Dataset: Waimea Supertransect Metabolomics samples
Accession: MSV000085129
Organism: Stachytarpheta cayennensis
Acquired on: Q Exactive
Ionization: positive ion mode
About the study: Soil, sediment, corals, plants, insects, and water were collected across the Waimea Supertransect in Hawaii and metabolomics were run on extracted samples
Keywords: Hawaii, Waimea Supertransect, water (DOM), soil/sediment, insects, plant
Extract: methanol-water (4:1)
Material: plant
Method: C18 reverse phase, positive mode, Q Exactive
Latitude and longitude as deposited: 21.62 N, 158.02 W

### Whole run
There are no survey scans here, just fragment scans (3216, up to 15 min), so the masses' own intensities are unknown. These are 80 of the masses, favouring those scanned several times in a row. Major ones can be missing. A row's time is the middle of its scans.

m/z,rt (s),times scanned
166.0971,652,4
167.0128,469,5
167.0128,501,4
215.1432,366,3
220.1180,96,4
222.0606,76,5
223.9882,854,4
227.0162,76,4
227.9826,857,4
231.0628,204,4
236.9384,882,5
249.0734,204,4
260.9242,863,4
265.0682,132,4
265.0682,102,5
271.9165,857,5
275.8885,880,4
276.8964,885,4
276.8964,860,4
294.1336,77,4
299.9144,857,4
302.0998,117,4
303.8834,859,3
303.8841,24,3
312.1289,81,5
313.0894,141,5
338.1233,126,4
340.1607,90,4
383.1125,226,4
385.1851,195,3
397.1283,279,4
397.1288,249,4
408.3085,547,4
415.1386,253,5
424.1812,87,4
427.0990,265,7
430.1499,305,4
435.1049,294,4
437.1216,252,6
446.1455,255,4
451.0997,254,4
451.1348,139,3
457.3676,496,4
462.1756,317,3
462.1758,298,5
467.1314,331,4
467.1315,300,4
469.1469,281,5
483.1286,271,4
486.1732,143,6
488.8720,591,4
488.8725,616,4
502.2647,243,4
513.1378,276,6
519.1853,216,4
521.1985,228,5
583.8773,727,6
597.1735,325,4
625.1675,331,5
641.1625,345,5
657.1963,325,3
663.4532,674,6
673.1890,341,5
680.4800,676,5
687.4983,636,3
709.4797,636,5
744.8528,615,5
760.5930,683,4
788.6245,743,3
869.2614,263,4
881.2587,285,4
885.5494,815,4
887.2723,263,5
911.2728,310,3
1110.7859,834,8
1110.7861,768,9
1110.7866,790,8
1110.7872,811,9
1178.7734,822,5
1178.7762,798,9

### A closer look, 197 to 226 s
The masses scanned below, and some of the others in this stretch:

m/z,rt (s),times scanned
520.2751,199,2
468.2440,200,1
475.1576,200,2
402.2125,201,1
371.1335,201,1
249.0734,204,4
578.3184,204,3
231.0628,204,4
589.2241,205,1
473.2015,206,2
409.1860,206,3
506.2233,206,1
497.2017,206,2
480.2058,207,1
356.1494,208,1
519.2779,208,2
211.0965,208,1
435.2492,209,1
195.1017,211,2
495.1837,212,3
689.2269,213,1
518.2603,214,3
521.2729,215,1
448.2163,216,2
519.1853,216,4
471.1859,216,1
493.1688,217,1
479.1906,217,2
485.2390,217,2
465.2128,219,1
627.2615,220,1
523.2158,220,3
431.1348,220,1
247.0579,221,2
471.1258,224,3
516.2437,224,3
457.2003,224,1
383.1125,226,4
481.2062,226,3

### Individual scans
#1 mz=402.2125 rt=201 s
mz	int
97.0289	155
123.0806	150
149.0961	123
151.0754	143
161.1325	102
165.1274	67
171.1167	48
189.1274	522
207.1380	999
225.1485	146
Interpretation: Ion C19H32NO8+, likely [M+NH4]+ of C19H28O8; structure open.
Peak formulas, by exact mass: 97.0289: C5H5O2+; 123.0806: C8H11O+; 149.0961: C10H13O+; 151.0754: C9H11O2+; 161.1325: C12H17+; 165.1274: C11H17O+; 171.1167: C13H15+; 189.1274: C13H17O+; 207.1380: C13H19O2+; 225.1485: C13H21O3+

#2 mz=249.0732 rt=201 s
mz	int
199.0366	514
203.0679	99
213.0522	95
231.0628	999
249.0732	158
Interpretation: Tentatively Genipin, COC(=O)C1=COC(O)C2C(CO)=CCC12 (C11H14O5, [M+Na]+).
Ranked candidates for C11H14O5 [M+Na]+: Genipin, COC(=O)C1=COC(O)C2C(CO)=CCC12: 58%; COC(=O)C1=C2CCC(C)=C2C(O)OC1O: 7%; none of these: 35%
Peak formulas, by exact mass: 203.0679: C10H12NaO3+ (loss of CH2O2); 231.0628: C11H12NaO4+ (loss of H2O); 249.0732: C11H14NaO5+ precursor

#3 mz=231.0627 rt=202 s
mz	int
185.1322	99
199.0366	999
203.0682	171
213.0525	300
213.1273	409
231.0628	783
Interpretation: Ion C11H12NaO4+, likely [M+Na]+ of C11H12O4; structure open. A better scan would help confirm this.
Peak formulas, by exact mass: 199.0366: C10H8NaO3+ (loss of CH4O); 203.0682: C10H12NaO3+ (loss of CO); 213.0525: C11H10NaO3+ (loss of H2O); 231.0628: C11H12NaO4+ precursor

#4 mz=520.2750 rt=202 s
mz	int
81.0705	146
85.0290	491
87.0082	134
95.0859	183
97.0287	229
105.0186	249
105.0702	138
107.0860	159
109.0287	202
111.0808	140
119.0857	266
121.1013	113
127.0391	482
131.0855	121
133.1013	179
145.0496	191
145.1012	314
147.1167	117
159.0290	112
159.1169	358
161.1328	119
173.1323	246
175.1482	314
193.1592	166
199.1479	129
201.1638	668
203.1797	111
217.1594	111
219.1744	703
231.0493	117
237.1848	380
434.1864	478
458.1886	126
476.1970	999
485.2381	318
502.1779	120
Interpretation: Ion C24H42NO11+, likely [M+NH4]+ of C24H38O11; structure open.
Peak formulas, by exact mass: 81.0705: C6H9+; 85.0290: C4H5O2+; 87.0082: C3H3O3+; 95.0859: C7H11+; 97.0287: C5H5O2+; 105.0186: C3H5O4+; 105.0702: C8H9+; 107.0860: C8H11+; 109.0287: C6H5O2+; 111.0808: C7H11O+; 119.0857: C9H11+; 121.1013: C9H13+; 127.0391: C6H7O3+; 131.0855: C10H11+; 133.1013: C10H13+; 145.0496: C6H9O4+; 145.1012: C11H13+; 147.1167: C11H15+; 159.0290: C6H7O5+; 159.1169: C12H15+; 161.1328: C12H17+; 173.1323: C13H17+; 175.1482: C13H19+; 193.1592: C13H21O+; 199.1479: C15H19+; 201.1638: C15H21+; 203.1797: C15H23+; 217.1594: C15H21O+; 219.1744: C15H23O+; 237.1848: C15H25O2+; 485.2381: C24H37O10+ (loss of H2O + NH3)

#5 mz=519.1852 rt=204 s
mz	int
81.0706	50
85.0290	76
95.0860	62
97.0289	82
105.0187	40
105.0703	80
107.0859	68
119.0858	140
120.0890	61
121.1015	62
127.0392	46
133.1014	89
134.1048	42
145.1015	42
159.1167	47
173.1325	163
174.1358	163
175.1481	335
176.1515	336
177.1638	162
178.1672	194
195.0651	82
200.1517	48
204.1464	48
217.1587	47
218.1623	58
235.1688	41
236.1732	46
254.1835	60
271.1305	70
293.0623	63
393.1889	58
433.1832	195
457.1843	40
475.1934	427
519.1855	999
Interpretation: Ion C24H32NaO11+, likely [M+Na]+ of C24H32O11; structure open. A better scan would help confirm this.
Peak formulas, by exact mass: 81.0706: C6H9+; 85.0290: C4H5O2+; 95.0860: C7H11+; 97.0289: C5H5O2+; 105.0187: C3H5O4+; 105.0703: C8H9+; 107.0859: C8H11+; 119.0858: C9H11+; 121.1015: C9H13+; 127.0392: C6H7O3+; 133.1014: C10H13+; 145.1015: C11H13+; 159.1167: C12H15+; 173.1325: C13H17+; 175.1481: C13H19+; 177.1638: C13H21+; 195.0651: C10H11O4+; 217.1587: C15H21O+; 271.1305: C15H20NaO3+; 433.1832: C21H30NaO8+ (loss of C3H2O3); 457.1843: C23H30NaO8+ (loss of CH2O3); 475.1934: C23H32NaO9+ (loss of CO2); 519.1855: C24H32NaO11+ precursor

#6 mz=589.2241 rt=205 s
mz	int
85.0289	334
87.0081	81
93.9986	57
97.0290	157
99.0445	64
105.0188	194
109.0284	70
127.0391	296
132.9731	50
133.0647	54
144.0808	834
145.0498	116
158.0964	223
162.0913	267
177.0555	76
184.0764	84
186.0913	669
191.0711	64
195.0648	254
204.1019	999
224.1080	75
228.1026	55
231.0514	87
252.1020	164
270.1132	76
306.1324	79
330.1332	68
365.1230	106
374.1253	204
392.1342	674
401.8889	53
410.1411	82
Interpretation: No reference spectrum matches. No formula scored well. By mass alone: 158.0964 C11H12N+, 144.0808 C10H10N+, 127.0391 C6H7O3+, 109.0284 C6H5O2+, 105.0188 C3H5O4+, 99.0445 C5H7O2+, 97.0290 C5H5O2+, 87.0081 C3H3O3+, 85.0289 C4H5O2+.

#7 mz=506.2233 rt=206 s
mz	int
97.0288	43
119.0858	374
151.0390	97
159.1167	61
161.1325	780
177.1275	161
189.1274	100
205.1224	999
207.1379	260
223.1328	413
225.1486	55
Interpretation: Ion C22H36NO12+, likely [M+NH4]+ of C22H32O12; structure open.
Peak formulas, by exact mass: 97.0288: C5H5O2+; 119.0858: C9H11+; 151.0390: C8H7O3+; 159.1167: C12H15+; 161.1325: C12H17+; 177.1275: C12H17O+; 189.1274: C13H17O+; 205.1224: C13H17O2+; 207.1379: C13H19O2+; 223.1328: C13H19O3+; 225.1486: C13H21O3+

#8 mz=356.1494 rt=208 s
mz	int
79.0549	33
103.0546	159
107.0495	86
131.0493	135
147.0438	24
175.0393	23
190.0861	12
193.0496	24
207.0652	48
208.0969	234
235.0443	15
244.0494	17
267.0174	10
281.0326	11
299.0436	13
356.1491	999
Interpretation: Composition C20H22NO5+; not identified further.
Peak formulas, by exact mass: 79.0549: C6H7+; 103.0546: C8H7+; 107.0495: C7H7O+; 131.0493: C9H7O+; 147.0438: C9H7O2+; 175.0393: C10H7O3+; 190.0861: C11H12NO2+; 193.0496: C10H9O4+; 207.0652: C11H11O4+; 208.0969: C11H14NO3+; 356.1491: C20H22NO5+ precursor

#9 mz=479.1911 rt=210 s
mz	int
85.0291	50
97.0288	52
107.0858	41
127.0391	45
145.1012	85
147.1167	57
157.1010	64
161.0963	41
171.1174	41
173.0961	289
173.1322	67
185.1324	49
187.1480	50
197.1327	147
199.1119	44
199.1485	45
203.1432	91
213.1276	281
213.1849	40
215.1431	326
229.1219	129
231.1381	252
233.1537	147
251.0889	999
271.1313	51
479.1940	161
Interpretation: Ion formula probably C24H31O10+. A better scan would help confirm this.
Peak formulas, by exact mass: 85.0291: C4H5O2+; 97.0288: C5H5O2+; 107.0858: C8H11+; 127.0391: C6H7O3+; 145.1012: C11H13+; 147.1167: C11H15+; 157.1010: C12H13+; 161.0963: C11H13O+; 171.1174: C13H15+; 173.0961: C12H13O+; 173.1322: C13H17+; 185.1324: C14H17+; 187.1480: C14H19+; 197.1327: C15H17+; 199.1119: C14H15O+; 199.1485: C15H19+; 203.1432: C14H19O+; 213.1276: C15H17O+; 213.1849: C13H25O2+; 215.1431: C15H19O+; 229.1219: C15H17O2+; 231.1381: C15H19O2+; 233.1537: C15H21O2+; 479.1940: C24H31O10+ precursor

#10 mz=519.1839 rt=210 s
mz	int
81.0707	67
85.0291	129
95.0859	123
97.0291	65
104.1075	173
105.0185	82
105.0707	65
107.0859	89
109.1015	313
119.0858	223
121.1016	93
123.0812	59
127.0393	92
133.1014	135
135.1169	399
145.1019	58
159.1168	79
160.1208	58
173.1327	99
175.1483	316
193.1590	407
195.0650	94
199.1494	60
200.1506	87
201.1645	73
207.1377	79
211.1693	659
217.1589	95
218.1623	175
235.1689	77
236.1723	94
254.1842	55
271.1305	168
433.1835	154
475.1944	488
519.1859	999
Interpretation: Ion C24H32NaO11+, likely [M+Na]+ of C24H32O11; structure open.
Peak formulas, by exact mass: 81.0707: C6H9+; 85.0291: C4H5O2+; 95.0859: C7H11+; 97.0291: C5H5O2+; 105.0185: C3H5O4+; 105.0707: C8H9+; 107.0859: C8H11+; 109.1015: C8H13+; 119.0858: C9H11+; 121.1016: C9H13+; 123.0812: C8H11O+; 127.0393: C6H7O3+; 133.1014: C10H13+; 135.1169: C10H15+; 145.1019: C11H13+; 159.1168: C12H15+; 173.1327: C13H17+; 175.1483: C13H19+; 193.1590: C13H21O+; 195.0650: C10H11O4+; 199.1494: C15H19+; 201.1645: C15H21+; 207.1377: C13H19O2+; 211.1693: C13H23O2+; 217.1589: C15H21O+; 235.1689: C15H23O2+; 271.1305: C15H20NaO3+; 433.1835: C21H30NaO8+ (loss of C3H2O3); 475.1944: C23H32NaO9+ (loss of CO2); 519.1859: C24H32NaO11+ precursor

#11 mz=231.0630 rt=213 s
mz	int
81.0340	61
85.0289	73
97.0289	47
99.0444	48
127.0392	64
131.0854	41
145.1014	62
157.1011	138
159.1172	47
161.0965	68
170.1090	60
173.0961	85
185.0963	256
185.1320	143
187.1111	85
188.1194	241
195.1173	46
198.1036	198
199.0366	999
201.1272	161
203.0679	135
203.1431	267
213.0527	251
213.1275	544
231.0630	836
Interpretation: Ion C11H12NaO4+, likely [M+Na]+ of C11H12O4; structure open.

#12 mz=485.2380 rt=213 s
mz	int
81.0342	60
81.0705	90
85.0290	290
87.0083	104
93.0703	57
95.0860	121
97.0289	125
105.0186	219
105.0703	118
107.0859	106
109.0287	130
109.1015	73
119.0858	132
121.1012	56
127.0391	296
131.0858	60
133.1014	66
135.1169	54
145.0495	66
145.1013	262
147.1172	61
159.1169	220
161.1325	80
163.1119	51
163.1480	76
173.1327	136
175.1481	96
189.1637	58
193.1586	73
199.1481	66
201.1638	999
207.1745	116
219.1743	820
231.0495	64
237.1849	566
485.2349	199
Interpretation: Composition C24H37O10+; not identified further.
Peak formulas, by exact mass: 81.0342: C5H5O+; 81.0705: C6H9+; 85.0290: C4H5O2+; 87.0083: C3H3O3+; 93.0703: C7H9+; 95.0860: C7H11+; 97.0289: C5H5O2+; 105.0186: C3H5O4+; 105.0703: C8H9+; 107.0859: C8H11+; 109.0287: C6H5O2+; 109.1015: C8H13+; 119.0858: C9H11+; 121.1012: C9H13+; 127.0391: C6H7O3+; 131.0858: C10H11+; 133.1014: C10H13+; 135.1169: C10H15+; 145.0495: C6H9O4+; 145.1013: C11H13+; 147.1172: C11H15+; 159.1169: C12H15+; 161.1325: C12H17+; 163.1119: C11H15O+; 163.1480: C12H19+; 173.1327: C13H17+; 175.1481: C13H19+; 189.1637: C14H21+; 193.1586: C13H21O+; 199.1481: C15H19+; 201.1638: C15H21+; 207.1745: C14H23O+; 219.1743: C15H23O+; 237.1849: C15H25O2+; 485.2349: C24H37O10+ precursor

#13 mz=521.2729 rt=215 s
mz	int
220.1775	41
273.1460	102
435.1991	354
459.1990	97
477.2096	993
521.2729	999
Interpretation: Ion formula probably C26H42NaO9+.
Peak formulas, by exact mass: 273.1460: C15H22NaO3+; 435.1991: C21H32NaO8+ (loss of C5H10O); 477.2096: C23H34NaO9+ (loss of C3H8); 521.2729: C26H42NaO9+ precursor

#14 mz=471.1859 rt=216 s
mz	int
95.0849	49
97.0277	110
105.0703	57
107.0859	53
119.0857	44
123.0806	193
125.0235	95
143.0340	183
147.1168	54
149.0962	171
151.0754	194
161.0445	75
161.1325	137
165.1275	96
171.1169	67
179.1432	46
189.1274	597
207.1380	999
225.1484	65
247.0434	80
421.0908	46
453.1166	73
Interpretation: Composition C22H31O11+; not identified further.
Peak formulas, by exact mass: 95.0849: C7H11+; 97.0277: C5H5O2+; 105.0703: C8H9+; 107.0859: C8H11+; 119.0857: C9H11+; 123.0806: C8H11O+; 125.0235: C6H5O3+; 143.0340: C6H7O4+; 147.1168: C11H15+; 149.0962: C10H13O+; 151.0754: C9H11O2+; 161.0445: C6H9O5+; 161.1325: C12H17+; 165.1275: C11H17O+; 171.1169: C13H15+; 179.1432: C12H19O+; 189.1274: C13H17O+; 207.1380: C13H19O2+; 225.1484: C13H21O3+

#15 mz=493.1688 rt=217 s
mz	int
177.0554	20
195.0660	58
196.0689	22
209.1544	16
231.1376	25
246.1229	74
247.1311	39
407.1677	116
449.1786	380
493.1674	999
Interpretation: Composition C22H30NaO11+; not identified further. Another ion of the same compound would help confirm this.
Peak formulas, by exact mass: 177.0554: C10H9O3+; 195.0660: C10H11O4+; 209.1544: C13H21O2+; 231.1376: C15H19O2+; 246.1229: C13H19NaO3+•; 247.1311: C13H20NaO3+; 407.1677: C19H28NaO8+ (loss of C3H2O3); 449.1786: C21H30NaO9+ (loss of CO2); 493.1674: C22H30NaO11+ precursor

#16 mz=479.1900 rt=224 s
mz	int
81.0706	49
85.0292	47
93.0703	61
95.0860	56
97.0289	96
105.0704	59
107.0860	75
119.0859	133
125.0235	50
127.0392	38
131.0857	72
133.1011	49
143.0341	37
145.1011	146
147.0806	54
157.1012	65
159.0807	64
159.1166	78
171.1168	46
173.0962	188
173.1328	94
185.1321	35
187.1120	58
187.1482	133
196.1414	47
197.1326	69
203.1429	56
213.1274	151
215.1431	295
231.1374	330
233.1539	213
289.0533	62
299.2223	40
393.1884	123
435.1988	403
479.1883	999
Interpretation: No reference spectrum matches. No formula scored well. By mass alone: 173.1328 C13H17+, 171.1168 C13H15+, 159.1166 C12H15+, 157.1012 C12H13+, 145.1011 C11H13+, 133.1011 C10H13+, 131.0857 C10H11+, 127.0392 C6H7O3+, 125.0235 C6H5O3+, 119.0859 C9H11+, 107.0860 C8H11+, 105.0704 C8H9+, 97.0289 C5H5O2+, 95.0860 C7H11+, 93.0703 C7H9+, 85.0292 C4H5O2+, 81.0706 C6H9+.

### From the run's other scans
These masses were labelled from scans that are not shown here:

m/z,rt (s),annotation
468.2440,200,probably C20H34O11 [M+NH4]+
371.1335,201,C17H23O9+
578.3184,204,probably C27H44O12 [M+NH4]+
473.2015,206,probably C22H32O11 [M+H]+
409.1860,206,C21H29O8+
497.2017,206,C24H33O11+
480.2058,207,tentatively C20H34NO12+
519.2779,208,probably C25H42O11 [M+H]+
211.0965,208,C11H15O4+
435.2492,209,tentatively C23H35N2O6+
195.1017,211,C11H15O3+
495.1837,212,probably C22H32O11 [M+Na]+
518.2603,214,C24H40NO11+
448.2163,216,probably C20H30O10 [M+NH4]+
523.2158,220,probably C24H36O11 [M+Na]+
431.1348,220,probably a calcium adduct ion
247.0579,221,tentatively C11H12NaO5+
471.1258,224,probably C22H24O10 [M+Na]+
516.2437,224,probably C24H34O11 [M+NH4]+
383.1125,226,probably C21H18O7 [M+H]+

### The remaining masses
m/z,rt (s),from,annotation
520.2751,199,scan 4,probably C24H38O11 [M+NH4]+
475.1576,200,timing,probably [2M+Na]+ of the molecule that gives 249.0734 (tentatively Genipin)
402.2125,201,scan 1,probably C19H28O8 [M+NH4]+
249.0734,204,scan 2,"tentatively Genipin, C11H14O5 [M+Na]+"
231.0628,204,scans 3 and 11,probably C11H12O4 [M+Na]+
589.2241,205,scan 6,not assigned
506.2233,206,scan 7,probably C22H32O12 [M+NH4]+
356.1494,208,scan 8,C20H22NO5+
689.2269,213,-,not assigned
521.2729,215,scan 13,tentatively C26H42NaO9+
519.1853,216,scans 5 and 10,probably C24H32O11 [M+Na]+
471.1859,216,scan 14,C22H31O11+
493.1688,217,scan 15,probably C22H30NaO11+
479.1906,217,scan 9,tentatively C24H31O10+
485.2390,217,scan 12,C24H37O10+
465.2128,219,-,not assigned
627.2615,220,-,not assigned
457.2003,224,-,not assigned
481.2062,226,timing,probably [M+H-H2O]+ of the molecule that gives 516.2437 (C24H34O11)

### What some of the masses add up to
- At 204 s, 2 masses probably come from one molecule, tentatively Genipin (C11H14O5): 249.0734 [M+Na]+ and 475.1576 [2M+Na]+.
- At 224 s, 2 masses probably come from one molecule, C24H34O11: 516.2437 [M+NH4]+ and 481.2062 [M+H-H2O]+.